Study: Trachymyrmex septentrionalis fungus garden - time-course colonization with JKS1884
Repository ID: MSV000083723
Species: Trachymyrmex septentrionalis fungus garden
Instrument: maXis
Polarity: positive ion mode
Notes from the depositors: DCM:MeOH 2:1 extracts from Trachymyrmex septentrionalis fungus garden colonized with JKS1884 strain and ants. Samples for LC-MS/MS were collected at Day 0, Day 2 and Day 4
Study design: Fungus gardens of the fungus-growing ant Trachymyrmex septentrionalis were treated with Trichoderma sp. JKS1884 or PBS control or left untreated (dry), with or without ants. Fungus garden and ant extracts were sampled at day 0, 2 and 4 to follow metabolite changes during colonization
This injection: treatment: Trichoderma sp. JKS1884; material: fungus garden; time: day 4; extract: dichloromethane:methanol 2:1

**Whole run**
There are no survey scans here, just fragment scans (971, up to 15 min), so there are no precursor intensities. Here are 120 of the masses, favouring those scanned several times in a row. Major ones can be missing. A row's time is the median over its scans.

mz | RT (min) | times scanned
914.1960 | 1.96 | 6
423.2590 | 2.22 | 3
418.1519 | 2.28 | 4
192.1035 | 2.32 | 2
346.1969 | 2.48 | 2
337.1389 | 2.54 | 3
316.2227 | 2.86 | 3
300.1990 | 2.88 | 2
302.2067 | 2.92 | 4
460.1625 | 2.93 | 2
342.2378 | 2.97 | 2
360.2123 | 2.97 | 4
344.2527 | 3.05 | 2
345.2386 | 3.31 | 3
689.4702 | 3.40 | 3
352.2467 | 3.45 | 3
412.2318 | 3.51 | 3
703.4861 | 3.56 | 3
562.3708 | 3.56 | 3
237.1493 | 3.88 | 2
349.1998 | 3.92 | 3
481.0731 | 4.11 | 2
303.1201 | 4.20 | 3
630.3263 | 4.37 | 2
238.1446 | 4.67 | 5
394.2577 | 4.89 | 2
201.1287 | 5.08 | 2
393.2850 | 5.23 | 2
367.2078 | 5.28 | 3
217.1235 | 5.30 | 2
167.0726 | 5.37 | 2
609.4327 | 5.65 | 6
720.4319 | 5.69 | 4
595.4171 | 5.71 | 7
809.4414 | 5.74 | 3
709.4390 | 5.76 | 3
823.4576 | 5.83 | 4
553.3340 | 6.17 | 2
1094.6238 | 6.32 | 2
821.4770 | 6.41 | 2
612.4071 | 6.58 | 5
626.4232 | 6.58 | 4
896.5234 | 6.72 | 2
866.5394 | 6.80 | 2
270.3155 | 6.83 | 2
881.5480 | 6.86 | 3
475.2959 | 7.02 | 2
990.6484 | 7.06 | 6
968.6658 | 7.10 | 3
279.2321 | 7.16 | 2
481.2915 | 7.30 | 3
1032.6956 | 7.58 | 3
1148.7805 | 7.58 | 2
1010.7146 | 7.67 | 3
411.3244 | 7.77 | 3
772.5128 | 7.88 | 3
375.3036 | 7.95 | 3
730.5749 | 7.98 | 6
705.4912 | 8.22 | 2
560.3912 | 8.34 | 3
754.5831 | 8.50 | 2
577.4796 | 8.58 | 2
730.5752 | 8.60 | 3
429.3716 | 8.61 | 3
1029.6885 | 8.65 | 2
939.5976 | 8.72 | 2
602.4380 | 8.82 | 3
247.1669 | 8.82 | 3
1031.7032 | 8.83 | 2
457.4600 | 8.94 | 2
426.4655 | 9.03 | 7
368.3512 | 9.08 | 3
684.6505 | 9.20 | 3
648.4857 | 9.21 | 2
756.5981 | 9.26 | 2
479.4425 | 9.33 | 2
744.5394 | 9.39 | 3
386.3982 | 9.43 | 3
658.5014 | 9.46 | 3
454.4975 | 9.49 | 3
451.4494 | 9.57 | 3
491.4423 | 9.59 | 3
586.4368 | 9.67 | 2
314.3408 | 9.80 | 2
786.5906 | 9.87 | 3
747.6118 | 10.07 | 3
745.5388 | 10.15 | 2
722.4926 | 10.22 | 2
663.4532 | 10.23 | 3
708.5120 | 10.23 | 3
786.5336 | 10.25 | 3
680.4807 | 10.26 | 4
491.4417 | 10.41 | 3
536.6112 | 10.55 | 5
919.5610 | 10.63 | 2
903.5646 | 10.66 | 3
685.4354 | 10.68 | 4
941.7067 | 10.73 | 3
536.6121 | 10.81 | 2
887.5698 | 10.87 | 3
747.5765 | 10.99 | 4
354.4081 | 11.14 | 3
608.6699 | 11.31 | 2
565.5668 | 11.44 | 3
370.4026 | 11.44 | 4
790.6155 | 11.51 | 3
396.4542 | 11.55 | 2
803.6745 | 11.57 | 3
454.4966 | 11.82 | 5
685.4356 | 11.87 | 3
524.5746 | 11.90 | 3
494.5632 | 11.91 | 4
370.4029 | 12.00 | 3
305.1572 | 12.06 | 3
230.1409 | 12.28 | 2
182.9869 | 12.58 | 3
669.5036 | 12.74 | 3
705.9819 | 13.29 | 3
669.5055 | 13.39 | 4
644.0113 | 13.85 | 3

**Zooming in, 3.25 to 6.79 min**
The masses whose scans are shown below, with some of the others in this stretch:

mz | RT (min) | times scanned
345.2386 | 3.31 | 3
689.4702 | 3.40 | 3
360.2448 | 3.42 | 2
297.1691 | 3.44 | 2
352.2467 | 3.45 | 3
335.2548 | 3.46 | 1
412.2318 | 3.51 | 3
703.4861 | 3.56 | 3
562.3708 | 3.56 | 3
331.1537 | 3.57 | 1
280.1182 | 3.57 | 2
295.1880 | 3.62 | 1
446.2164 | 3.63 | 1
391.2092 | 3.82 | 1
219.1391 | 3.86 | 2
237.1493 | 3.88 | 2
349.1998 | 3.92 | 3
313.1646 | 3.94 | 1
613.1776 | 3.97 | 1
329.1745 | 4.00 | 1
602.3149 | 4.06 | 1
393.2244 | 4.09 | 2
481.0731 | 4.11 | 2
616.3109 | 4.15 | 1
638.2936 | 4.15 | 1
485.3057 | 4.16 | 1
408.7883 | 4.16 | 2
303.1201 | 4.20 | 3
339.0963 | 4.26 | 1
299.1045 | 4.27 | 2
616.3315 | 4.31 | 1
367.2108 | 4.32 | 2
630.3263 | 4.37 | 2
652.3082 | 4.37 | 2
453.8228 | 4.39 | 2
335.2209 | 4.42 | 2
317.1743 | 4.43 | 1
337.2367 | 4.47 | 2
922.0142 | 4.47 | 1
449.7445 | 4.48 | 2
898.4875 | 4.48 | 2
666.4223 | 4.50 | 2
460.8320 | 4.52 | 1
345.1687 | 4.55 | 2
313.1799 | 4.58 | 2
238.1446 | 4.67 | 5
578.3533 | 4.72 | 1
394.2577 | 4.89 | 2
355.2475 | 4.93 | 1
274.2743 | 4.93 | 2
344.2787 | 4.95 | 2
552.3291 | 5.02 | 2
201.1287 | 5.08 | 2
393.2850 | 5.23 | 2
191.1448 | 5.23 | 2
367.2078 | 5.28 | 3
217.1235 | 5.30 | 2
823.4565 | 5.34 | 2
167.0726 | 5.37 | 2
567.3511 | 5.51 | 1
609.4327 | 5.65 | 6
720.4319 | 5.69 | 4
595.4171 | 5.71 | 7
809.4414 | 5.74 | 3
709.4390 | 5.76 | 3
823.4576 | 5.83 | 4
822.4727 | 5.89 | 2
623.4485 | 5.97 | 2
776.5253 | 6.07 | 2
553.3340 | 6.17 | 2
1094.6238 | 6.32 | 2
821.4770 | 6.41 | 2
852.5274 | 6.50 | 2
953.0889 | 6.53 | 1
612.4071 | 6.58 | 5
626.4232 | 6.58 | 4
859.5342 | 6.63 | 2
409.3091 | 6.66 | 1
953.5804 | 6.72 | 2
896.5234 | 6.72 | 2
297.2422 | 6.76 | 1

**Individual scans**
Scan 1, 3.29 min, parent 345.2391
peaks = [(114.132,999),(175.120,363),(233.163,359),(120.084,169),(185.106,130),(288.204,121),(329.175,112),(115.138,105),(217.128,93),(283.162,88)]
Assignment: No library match. No formula scored well.

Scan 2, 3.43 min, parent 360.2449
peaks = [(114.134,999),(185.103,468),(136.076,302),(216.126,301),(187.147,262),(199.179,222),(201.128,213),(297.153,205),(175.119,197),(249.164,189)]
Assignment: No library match. No formula scored well.

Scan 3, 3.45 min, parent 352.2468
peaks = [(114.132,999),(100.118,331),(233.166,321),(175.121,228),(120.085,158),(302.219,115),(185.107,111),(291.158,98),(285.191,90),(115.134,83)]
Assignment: Ion formula probably C20H34NO4+. This scan alone may not settle the call. Some main peaks are unassigned, so the spectrum may be mixed.

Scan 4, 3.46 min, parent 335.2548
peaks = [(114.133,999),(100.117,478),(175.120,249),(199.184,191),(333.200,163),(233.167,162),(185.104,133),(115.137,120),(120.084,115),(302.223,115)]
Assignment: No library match. No formula scored well.

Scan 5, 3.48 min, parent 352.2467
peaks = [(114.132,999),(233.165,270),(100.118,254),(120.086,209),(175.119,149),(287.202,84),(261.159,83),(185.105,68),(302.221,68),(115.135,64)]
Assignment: Ion formula probably C20H34NO4+. This scan alone may not settle the call. Some main peaks are unassigned, so the spectrum may be mixed.

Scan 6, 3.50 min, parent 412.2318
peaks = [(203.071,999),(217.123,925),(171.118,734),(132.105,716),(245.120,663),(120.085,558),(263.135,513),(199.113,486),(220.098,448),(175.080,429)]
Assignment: Ion formula probably C21H34NO7+. This scan alone may not settle the call.

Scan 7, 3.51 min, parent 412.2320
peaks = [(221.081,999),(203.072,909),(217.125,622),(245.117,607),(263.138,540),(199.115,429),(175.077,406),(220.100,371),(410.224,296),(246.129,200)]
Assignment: Ion formula probably C21H34NO7+.

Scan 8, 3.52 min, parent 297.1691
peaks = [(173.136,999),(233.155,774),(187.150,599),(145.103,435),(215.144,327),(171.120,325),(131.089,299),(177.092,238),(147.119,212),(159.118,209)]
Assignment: Ion formula probably C16H25O5+. This scan alone may not settle the call. Some main peaks are unassigned, so the spectrum may be mixed.

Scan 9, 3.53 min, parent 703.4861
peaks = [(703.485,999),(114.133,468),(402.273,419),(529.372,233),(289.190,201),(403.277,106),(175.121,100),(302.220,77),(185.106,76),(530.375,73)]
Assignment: Ion formula probably C36H63N8O6+.
Chance of each structure for C36H62N8O6 [M+H]+: 0.17 CCC(C)C(C(=O)NC(CCCN=C(N)N)C(=O)O)N(C)C(=O)C(CC(C)C)NC(=O)C(Cc1ccccc1)NC(=O)C(CC(C)C)N(C)C; 0.83 other
Peaks: m/z 703.485 C36H63N8O6+ precursor; m/z 529.372 C25H49N6O6+; m/z 402.273 C18H36N5O5+; m/z 302.220 C13H28N5O3+; m/z 175.121 C6H15N4O2+

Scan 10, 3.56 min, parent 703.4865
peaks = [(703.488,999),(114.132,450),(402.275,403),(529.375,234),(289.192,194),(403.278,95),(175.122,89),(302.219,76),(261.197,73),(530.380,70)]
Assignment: Ion formula probably C36H63N8O6+.
Chance of each structure for C36H62N8O6 [M+H]+: 0.17 CCC(C)C(C(=O)NC(CCCN=C(N)N)C(=O)O)N(C)C(=O)C(CC(C)C)NC(=O)C(Cc1ccccc1)NC(=O)C(CC(C)C)N(C)C; 0.83 other
Peaks: m/z 703.488 C36H63N8O6+ precursor; m/z 261.197 C16H25N2O+

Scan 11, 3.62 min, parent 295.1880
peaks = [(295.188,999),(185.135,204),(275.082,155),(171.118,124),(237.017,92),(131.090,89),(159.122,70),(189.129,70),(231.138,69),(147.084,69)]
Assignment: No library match. No formula scored well.

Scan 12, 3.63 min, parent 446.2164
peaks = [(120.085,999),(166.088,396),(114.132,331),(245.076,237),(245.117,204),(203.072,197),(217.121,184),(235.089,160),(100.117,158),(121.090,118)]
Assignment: Ion formula probably C24H32NO7+.

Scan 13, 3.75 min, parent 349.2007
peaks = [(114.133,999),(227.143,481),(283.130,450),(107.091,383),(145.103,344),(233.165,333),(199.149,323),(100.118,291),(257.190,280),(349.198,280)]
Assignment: Likely formula C20H28O5 ([M+H]+, ion C20H29O5+). Some main peaks are unassigned, so the spectrum may be mixed.

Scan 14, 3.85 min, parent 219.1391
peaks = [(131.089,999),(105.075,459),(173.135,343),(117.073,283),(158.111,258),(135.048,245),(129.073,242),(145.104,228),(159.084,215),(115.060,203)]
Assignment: Likely formula C14H18O2 ([M+H]+, ion C14H19O2+). Some main peaks are unassigned, so the spectrum may be mixed.

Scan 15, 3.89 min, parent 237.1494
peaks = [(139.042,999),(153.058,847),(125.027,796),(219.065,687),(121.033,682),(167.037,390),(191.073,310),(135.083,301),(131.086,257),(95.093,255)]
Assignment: Composition C14H21O3+; not identified further. This scan alone may not settle the call. Some main peaks are unassigned, so the spectrum may be mixed.

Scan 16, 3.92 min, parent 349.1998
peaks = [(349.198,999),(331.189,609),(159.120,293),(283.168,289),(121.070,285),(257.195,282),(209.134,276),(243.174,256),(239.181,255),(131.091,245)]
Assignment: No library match. No formula scored well.

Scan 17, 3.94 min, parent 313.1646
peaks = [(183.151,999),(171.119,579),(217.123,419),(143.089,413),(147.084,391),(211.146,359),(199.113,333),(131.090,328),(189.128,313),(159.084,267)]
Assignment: Composition C16H25O6+; not identified further. This scan alone may not settle the call. Some main peaks are unassigned, so the spectrum may be mixed.

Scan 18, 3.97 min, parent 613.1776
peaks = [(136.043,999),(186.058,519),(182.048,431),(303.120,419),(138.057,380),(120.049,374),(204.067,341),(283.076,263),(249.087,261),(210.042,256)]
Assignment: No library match. No formula scored well. By mass alone: 138.057 C7H8NO2+.

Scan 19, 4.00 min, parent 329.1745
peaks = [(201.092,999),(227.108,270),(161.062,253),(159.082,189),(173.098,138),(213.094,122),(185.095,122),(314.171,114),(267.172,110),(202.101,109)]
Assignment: Likely formula C20H24O4 ([M+H]+, ion C20H25O4+). This scan alone may not settle the call.
Peaks: m/z 227.108 C15H15O2+; m/z 202.101 C13H14O2+•; m/z 201.092 C13H13O2+; m/z 173.098 C12H13O+; m/z 161.062 C10H9O2+

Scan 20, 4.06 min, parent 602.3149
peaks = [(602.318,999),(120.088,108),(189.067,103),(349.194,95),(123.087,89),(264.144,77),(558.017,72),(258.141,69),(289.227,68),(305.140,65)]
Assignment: Likely formula C28H45N5O8 ([M+Na]+, ion C28H45N5NaO8+). Class: Peptidomimetics. This ion alone may not settle the call.
Peaks: m/z 602.318 C28H45N5NaO8+ precursor; m/z 258.141 C6H20N5O6+

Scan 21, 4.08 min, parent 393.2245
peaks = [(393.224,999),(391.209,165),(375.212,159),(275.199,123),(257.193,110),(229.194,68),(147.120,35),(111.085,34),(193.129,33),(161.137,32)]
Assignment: Ion formula probably C20H34NaO6+. This scan alone may not settle the call.

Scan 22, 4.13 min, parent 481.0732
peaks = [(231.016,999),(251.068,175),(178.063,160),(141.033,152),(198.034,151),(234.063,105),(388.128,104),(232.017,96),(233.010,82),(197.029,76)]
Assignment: Likely formula C20H20N2O8S2 ([M+H]+, ion C20H21N2O8S2+).
Chance of each structure for C20H20N2O8S2 [M+H]+: 0.18 Gliovirin, COc1ccc(C2SSC34CC56OC5C=CC(O)C6ON3C(=O)C2NC4=O)c(O)c1OC; 0.06 COc1ccc(C2SC3NC(=O)C4(CC56OC5C=CC(O)C6ON4C3=O)S2)c(O)c1OC; 0.76 other
Peaks: m/z 388.128 C19H20N2O7+•; m/z 197.029 C5H9O8+; m/z 178.063 C10H10O3+•; m/z 141.033 C2H9N2O3S+

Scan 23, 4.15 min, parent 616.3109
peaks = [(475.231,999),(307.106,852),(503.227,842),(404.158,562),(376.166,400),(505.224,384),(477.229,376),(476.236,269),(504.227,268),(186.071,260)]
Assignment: Tentatively CC(C)C1NC(=O)C2CCCN2C(=O)C(CC(O)CCl)OC(=O)CCNC(=O)C(C)N(C)C(=O)C(C(C)C)N(C)C1=O or a related isomer (C28H46ClN5O8, [M+H]+).
Chance of each structure for C28H46ClN5O8 [M+H]+: 0.35 CC(C)C1NC(=O)C2CCCN2C(=O)C(CC(O)CCl)OC(=O)CCNC(=O)C(C)N(C)C(=O)C(C(C)C)N(C)C1=O; 0.65 other
Peaks: m/z 505.224 C25H34ClN4O5+; m/z 503.227 C22H36ClN4O7+; m/z 477.229 C23H38ClO8+; m/z 475.231 C21H36ClN4O6+; m/z 404.158 C12H27ClN5O8+; m/z 376.166 C16H27ClN3O5+

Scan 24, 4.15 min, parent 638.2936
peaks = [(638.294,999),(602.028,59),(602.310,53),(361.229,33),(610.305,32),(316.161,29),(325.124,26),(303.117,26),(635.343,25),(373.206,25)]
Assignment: Elutes with scan 23, and the two masses fit one molecule, C28H46ClN5O8, as [M+H]+ there and [M+Na]+ here. That would make the ion C28H46ClN5NaO8+.

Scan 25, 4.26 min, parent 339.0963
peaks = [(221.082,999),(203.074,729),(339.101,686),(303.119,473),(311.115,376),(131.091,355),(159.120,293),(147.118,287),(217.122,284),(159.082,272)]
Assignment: Likely formula C15H21ClO5 ([M+Na]+, ion C15H21ClNaO5+).

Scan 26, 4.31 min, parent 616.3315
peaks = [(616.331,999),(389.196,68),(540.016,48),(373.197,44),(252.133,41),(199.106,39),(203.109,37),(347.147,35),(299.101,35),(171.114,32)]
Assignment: Likely formula C29H47N5O8 ([M+Na]+, ion C29H47N5NaO8+). This ion alone may not settle the call.
Peaks: m/z 616.331 C29H47N5NaO8+ precursor; m/z 203.109 C13H15O2+; m/z 171.114 C8H15N2O2+

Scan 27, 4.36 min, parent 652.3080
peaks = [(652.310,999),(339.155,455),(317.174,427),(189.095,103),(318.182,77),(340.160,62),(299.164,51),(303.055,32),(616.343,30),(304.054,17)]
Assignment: Likely formula C29H48ClN5O8 ([M+Na]+, ion C29H48ClN5NaO8+). Class: Peptidomimetics. This ion alone may not settle the call.

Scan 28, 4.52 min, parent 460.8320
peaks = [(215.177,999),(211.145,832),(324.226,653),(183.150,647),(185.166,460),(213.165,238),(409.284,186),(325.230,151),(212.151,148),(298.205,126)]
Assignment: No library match. No formula scored well.

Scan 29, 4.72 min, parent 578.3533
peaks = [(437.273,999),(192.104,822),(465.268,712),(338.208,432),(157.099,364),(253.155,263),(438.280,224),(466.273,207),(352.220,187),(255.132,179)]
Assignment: [M+H]+ of C29H47N5O7; probably destruxin A, C=CCC1OC(=O)CCNC(=O)C(C)N(C)C(=O)C(C(C)C)N(C)C(=O)C(C(C)CC)NC(=O)C2CCCN2C1=O or a near isomer. Class: Peptidomimetics.
Peaks: m/z 438.280 C26H36N3O3+; m/z 352.220 C13H30N5O6+; m/z 338.208 C17H28N3O4+

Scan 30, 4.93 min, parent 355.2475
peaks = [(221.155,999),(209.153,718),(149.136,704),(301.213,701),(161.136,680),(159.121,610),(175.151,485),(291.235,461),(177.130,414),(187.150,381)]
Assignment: Composition C20H35O5+; not identified further. This ion alone may not settle the call.

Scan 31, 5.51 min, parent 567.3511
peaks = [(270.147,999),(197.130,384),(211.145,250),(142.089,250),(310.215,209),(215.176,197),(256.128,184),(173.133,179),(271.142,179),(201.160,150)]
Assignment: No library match. No formula scored well. By mass alone: 173.133 C13H17+.

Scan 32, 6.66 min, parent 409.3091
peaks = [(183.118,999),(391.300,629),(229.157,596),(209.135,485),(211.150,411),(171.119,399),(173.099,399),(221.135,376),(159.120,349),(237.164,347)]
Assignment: Ion formula probably C28H41O2+. This ion alone may not settle the call.

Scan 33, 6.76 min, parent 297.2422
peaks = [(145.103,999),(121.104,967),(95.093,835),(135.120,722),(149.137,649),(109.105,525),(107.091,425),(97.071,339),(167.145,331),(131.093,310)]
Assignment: Composition C18H33O3+; not identified further.

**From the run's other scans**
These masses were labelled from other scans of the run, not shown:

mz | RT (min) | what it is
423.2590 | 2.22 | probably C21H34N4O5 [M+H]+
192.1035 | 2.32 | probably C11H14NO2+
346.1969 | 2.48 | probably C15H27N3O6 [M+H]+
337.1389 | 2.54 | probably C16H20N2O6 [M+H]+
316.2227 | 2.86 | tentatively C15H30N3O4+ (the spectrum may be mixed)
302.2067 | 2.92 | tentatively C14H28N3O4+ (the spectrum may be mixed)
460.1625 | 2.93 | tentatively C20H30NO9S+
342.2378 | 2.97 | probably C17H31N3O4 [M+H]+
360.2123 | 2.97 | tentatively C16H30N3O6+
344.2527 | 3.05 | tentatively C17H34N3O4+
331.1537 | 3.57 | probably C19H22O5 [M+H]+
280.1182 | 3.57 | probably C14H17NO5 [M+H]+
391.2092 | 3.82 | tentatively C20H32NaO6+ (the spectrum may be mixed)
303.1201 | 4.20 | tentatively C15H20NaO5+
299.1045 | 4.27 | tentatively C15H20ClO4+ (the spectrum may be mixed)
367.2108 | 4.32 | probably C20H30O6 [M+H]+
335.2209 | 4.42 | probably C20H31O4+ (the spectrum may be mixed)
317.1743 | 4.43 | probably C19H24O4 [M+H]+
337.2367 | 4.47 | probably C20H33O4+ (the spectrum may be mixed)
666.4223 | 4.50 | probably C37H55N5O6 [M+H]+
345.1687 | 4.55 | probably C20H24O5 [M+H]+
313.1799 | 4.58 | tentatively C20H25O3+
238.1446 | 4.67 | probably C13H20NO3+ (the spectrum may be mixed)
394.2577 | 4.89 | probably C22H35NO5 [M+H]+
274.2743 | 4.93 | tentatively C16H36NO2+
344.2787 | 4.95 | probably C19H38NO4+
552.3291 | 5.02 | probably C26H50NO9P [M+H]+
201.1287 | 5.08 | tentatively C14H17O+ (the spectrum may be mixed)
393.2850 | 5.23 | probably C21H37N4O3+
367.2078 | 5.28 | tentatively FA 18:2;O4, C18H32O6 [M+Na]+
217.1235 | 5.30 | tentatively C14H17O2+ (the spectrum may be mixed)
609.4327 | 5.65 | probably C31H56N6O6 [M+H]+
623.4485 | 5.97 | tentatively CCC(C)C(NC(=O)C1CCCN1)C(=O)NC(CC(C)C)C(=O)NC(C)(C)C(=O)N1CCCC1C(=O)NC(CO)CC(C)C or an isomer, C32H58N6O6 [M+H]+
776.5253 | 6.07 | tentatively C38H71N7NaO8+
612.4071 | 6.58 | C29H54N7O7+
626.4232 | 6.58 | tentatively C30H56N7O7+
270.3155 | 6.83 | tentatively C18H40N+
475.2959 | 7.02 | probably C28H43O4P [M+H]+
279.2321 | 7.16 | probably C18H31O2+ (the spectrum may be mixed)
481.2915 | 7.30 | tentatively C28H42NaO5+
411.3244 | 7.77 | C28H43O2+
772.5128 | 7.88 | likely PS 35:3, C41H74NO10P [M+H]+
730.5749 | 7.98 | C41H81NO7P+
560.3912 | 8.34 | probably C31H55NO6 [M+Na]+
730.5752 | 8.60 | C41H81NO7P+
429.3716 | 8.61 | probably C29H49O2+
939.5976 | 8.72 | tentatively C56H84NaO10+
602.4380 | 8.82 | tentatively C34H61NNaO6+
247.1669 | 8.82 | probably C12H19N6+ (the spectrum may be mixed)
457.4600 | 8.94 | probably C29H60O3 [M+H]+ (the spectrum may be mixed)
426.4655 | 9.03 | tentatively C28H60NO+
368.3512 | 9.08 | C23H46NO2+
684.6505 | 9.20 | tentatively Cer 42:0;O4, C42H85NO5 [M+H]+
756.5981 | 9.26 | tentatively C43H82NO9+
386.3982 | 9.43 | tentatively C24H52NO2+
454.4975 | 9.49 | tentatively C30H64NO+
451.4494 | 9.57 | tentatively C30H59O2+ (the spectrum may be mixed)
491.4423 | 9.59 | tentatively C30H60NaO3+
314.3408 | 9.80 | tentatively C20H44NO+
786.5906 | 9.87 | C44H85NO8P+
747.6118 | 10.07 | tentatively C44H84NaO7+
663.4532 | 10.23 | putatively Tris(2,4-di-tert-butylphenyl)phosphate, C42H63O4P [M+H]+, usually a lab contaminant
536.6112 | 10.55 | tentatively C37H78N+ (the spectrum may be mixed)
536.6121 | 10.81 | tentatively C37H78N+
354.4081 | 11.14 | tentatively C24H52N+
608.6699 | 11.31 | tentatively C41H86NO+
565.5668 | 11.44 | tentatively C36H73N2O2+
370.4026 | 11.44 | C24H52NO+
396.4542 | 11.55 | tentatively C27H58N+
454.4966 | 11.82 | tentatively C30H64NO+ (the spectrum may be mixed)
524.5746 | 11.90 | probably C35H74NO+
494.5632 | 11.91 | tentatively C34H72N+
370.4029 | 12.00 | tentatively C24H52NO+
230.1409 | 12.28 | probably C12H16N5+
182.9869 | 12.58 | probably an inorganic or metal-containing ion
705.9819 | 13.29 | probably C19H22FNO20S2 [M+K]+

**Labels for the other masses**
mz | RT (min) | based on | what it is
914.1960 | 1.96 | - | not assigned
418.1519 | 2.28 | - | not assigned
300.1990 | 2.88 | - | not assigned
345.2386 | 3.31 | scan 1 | not assigned
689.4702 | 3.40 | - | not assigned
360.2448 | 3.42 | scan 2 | not assigned
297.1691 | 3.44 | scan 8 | tentatively C16H25O5+ (the spectrum may be mixed)
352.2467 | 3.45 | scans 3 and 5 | tentatively C20H34NO4+ (the spectrum may be mixed)
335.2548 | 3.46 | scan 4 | not assigned
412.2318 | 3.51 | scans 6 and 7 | tentatively C21H34NO7+
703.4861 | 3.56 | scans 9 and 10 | tentatively C36H63N8O6+
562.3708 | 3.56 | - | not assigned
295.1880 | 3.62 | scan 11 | not assigned
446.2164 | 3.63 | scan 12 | tentatively C24H32NO7+
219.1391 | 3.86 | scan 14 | probably C14H18O2 [M+H]+ (the spectrum may be mixed)
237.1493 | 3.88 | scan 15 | probably C14H21O3+ (the spectrum may be mixed)
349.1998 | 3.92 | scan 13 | probably C20H28O5 [M+H]+ (the spectrum may be mixed)
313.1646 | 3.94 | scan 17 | probably C16H25O6+ (the spectrum may be mixed)
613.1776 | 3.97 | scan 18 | not assigned
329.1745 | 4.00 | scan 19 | probably C20H24O4 [M+H]+
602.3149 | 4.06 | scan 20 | probably C28H45N5O8 [M+Na]+
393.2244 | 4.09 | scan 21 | tentatively C20H34NaO6+
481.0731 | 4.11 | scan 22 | probably C20H20N2O8S2 [M+H]+
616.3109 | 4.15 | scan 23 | tentatively CC(C)C1NC(=O)C2CCCN2C(=O)C(CC(O)CCl)OC(=O)CCNC(=O)C(C)N(C)C(=O)C(C(C)C)N(C)C1=O or an isomer, C28H46ClN5O8 [M+H]+
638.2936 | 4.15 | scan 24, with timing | probably [M+Na]+ of the molecule that gives 616.3109 (C28H46ClN5O8)
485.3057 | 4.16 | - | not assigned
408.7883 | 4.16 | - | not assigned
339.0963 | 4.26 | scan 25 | probably C15H21ClO5 [M+Na]+
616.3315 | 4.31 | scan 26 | probably C29H47N5O8 [M+Na]+
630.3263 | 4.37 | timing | probably [M+H]+ of the molecule that gives 652.3082 (C29H48ClN5O8)
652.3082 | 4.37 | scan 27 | probably C29H48ClN5O8 [M+Na]+
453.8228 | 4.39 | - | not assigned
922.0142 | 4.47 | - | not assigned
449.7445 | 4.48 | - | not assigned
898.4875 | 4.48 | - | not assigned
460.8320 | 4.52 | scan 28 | not assigned
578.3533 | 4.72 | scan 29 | likely destruxin A or an isomer, C29H47N5O7 [M+H]+
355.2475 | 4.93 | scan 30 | probably C20H35O5+
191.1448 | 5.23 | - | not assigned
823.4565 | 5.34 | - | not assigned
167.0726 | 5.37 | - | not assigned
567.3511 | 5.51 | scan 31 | not assigned
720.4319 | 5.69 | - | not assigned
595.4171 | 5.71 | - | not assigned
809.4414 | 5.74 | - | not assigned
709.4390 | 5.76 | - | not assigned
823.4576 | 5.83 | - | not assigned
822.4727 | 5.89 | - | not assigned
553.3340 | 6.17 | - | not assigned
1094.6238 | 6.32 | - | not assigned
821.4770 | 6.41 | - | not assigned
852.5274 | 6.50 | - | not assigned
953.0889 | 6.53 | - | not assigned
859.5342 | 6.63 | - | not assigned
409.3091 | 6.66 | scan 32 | tentatively C28H41O2+
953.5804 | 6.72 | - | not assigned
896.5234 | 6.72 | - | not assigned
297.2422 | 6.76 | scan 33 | probably C18H33O3+
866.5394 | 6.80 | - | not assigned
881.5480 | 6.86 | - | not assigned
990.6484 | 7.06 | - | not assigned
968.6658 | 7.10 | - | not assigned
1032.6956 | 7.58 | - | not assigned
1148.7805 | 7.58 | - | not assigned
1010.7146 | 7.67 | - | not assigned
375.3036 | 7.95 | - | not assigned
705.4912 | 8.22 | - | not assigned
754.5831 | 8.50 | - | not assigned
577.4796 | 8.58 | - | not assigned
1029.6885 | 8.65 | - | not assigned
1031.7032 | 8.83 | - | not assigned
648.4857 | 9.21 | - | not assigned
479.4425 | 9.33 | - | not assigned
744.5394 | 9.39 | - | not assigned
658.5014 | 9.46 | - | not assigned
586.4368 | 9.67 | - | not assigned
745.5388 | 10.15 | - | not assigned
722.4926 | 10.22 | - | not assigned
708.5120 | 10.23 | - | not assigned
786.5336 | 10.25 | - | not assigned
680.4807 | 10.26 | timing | probably [M+NH4]+ of the molecule that gives 663.4532 (putatively Tris(2,4-di-tert-butylphenyl)phosphate), usually a lab contaminant
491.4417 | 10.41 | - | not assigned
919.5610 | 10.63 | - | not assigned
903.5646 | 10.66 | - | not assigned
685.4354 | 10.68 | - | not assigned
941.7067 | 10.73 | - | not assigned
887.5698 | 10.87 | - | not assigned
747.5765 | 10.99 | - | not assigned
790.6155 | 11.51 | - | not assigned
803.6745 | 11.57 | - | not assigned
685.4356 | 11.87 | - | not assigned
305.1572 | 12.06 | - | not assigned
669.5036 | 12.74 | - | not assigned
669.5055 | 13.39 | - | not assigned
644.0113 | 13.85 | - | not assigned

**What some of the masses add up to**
- At 4.15 min, 2 masses probably come from one molecule, tentatively CC(C)C1NC(=O)C2CCCN2C(=O)C(CC(O)CCl)OC(=O)CCNC(=O)C(C)N(C)C(=O)C(C(C)C)N(C)C1=O or an isomer (C28H46ClN5O8): 616.3109 [M+H]+ and 638.2936 [M+Na]+.
- At 4.37 min, 2 masses probably come from one molecule, C29H48ClN5O8: 652.3082 [M+Na]+ and 630.3263 [M+H]+.
- At 10.23 min, 2 masses probably come from one molecule, putatively Tris(2,4-di-tert-butylphenyl)phosphate (C42H63O4P), usually a lab contaminant: 663.4532 [M+H]+ and 680.4807 [M+NH4]+.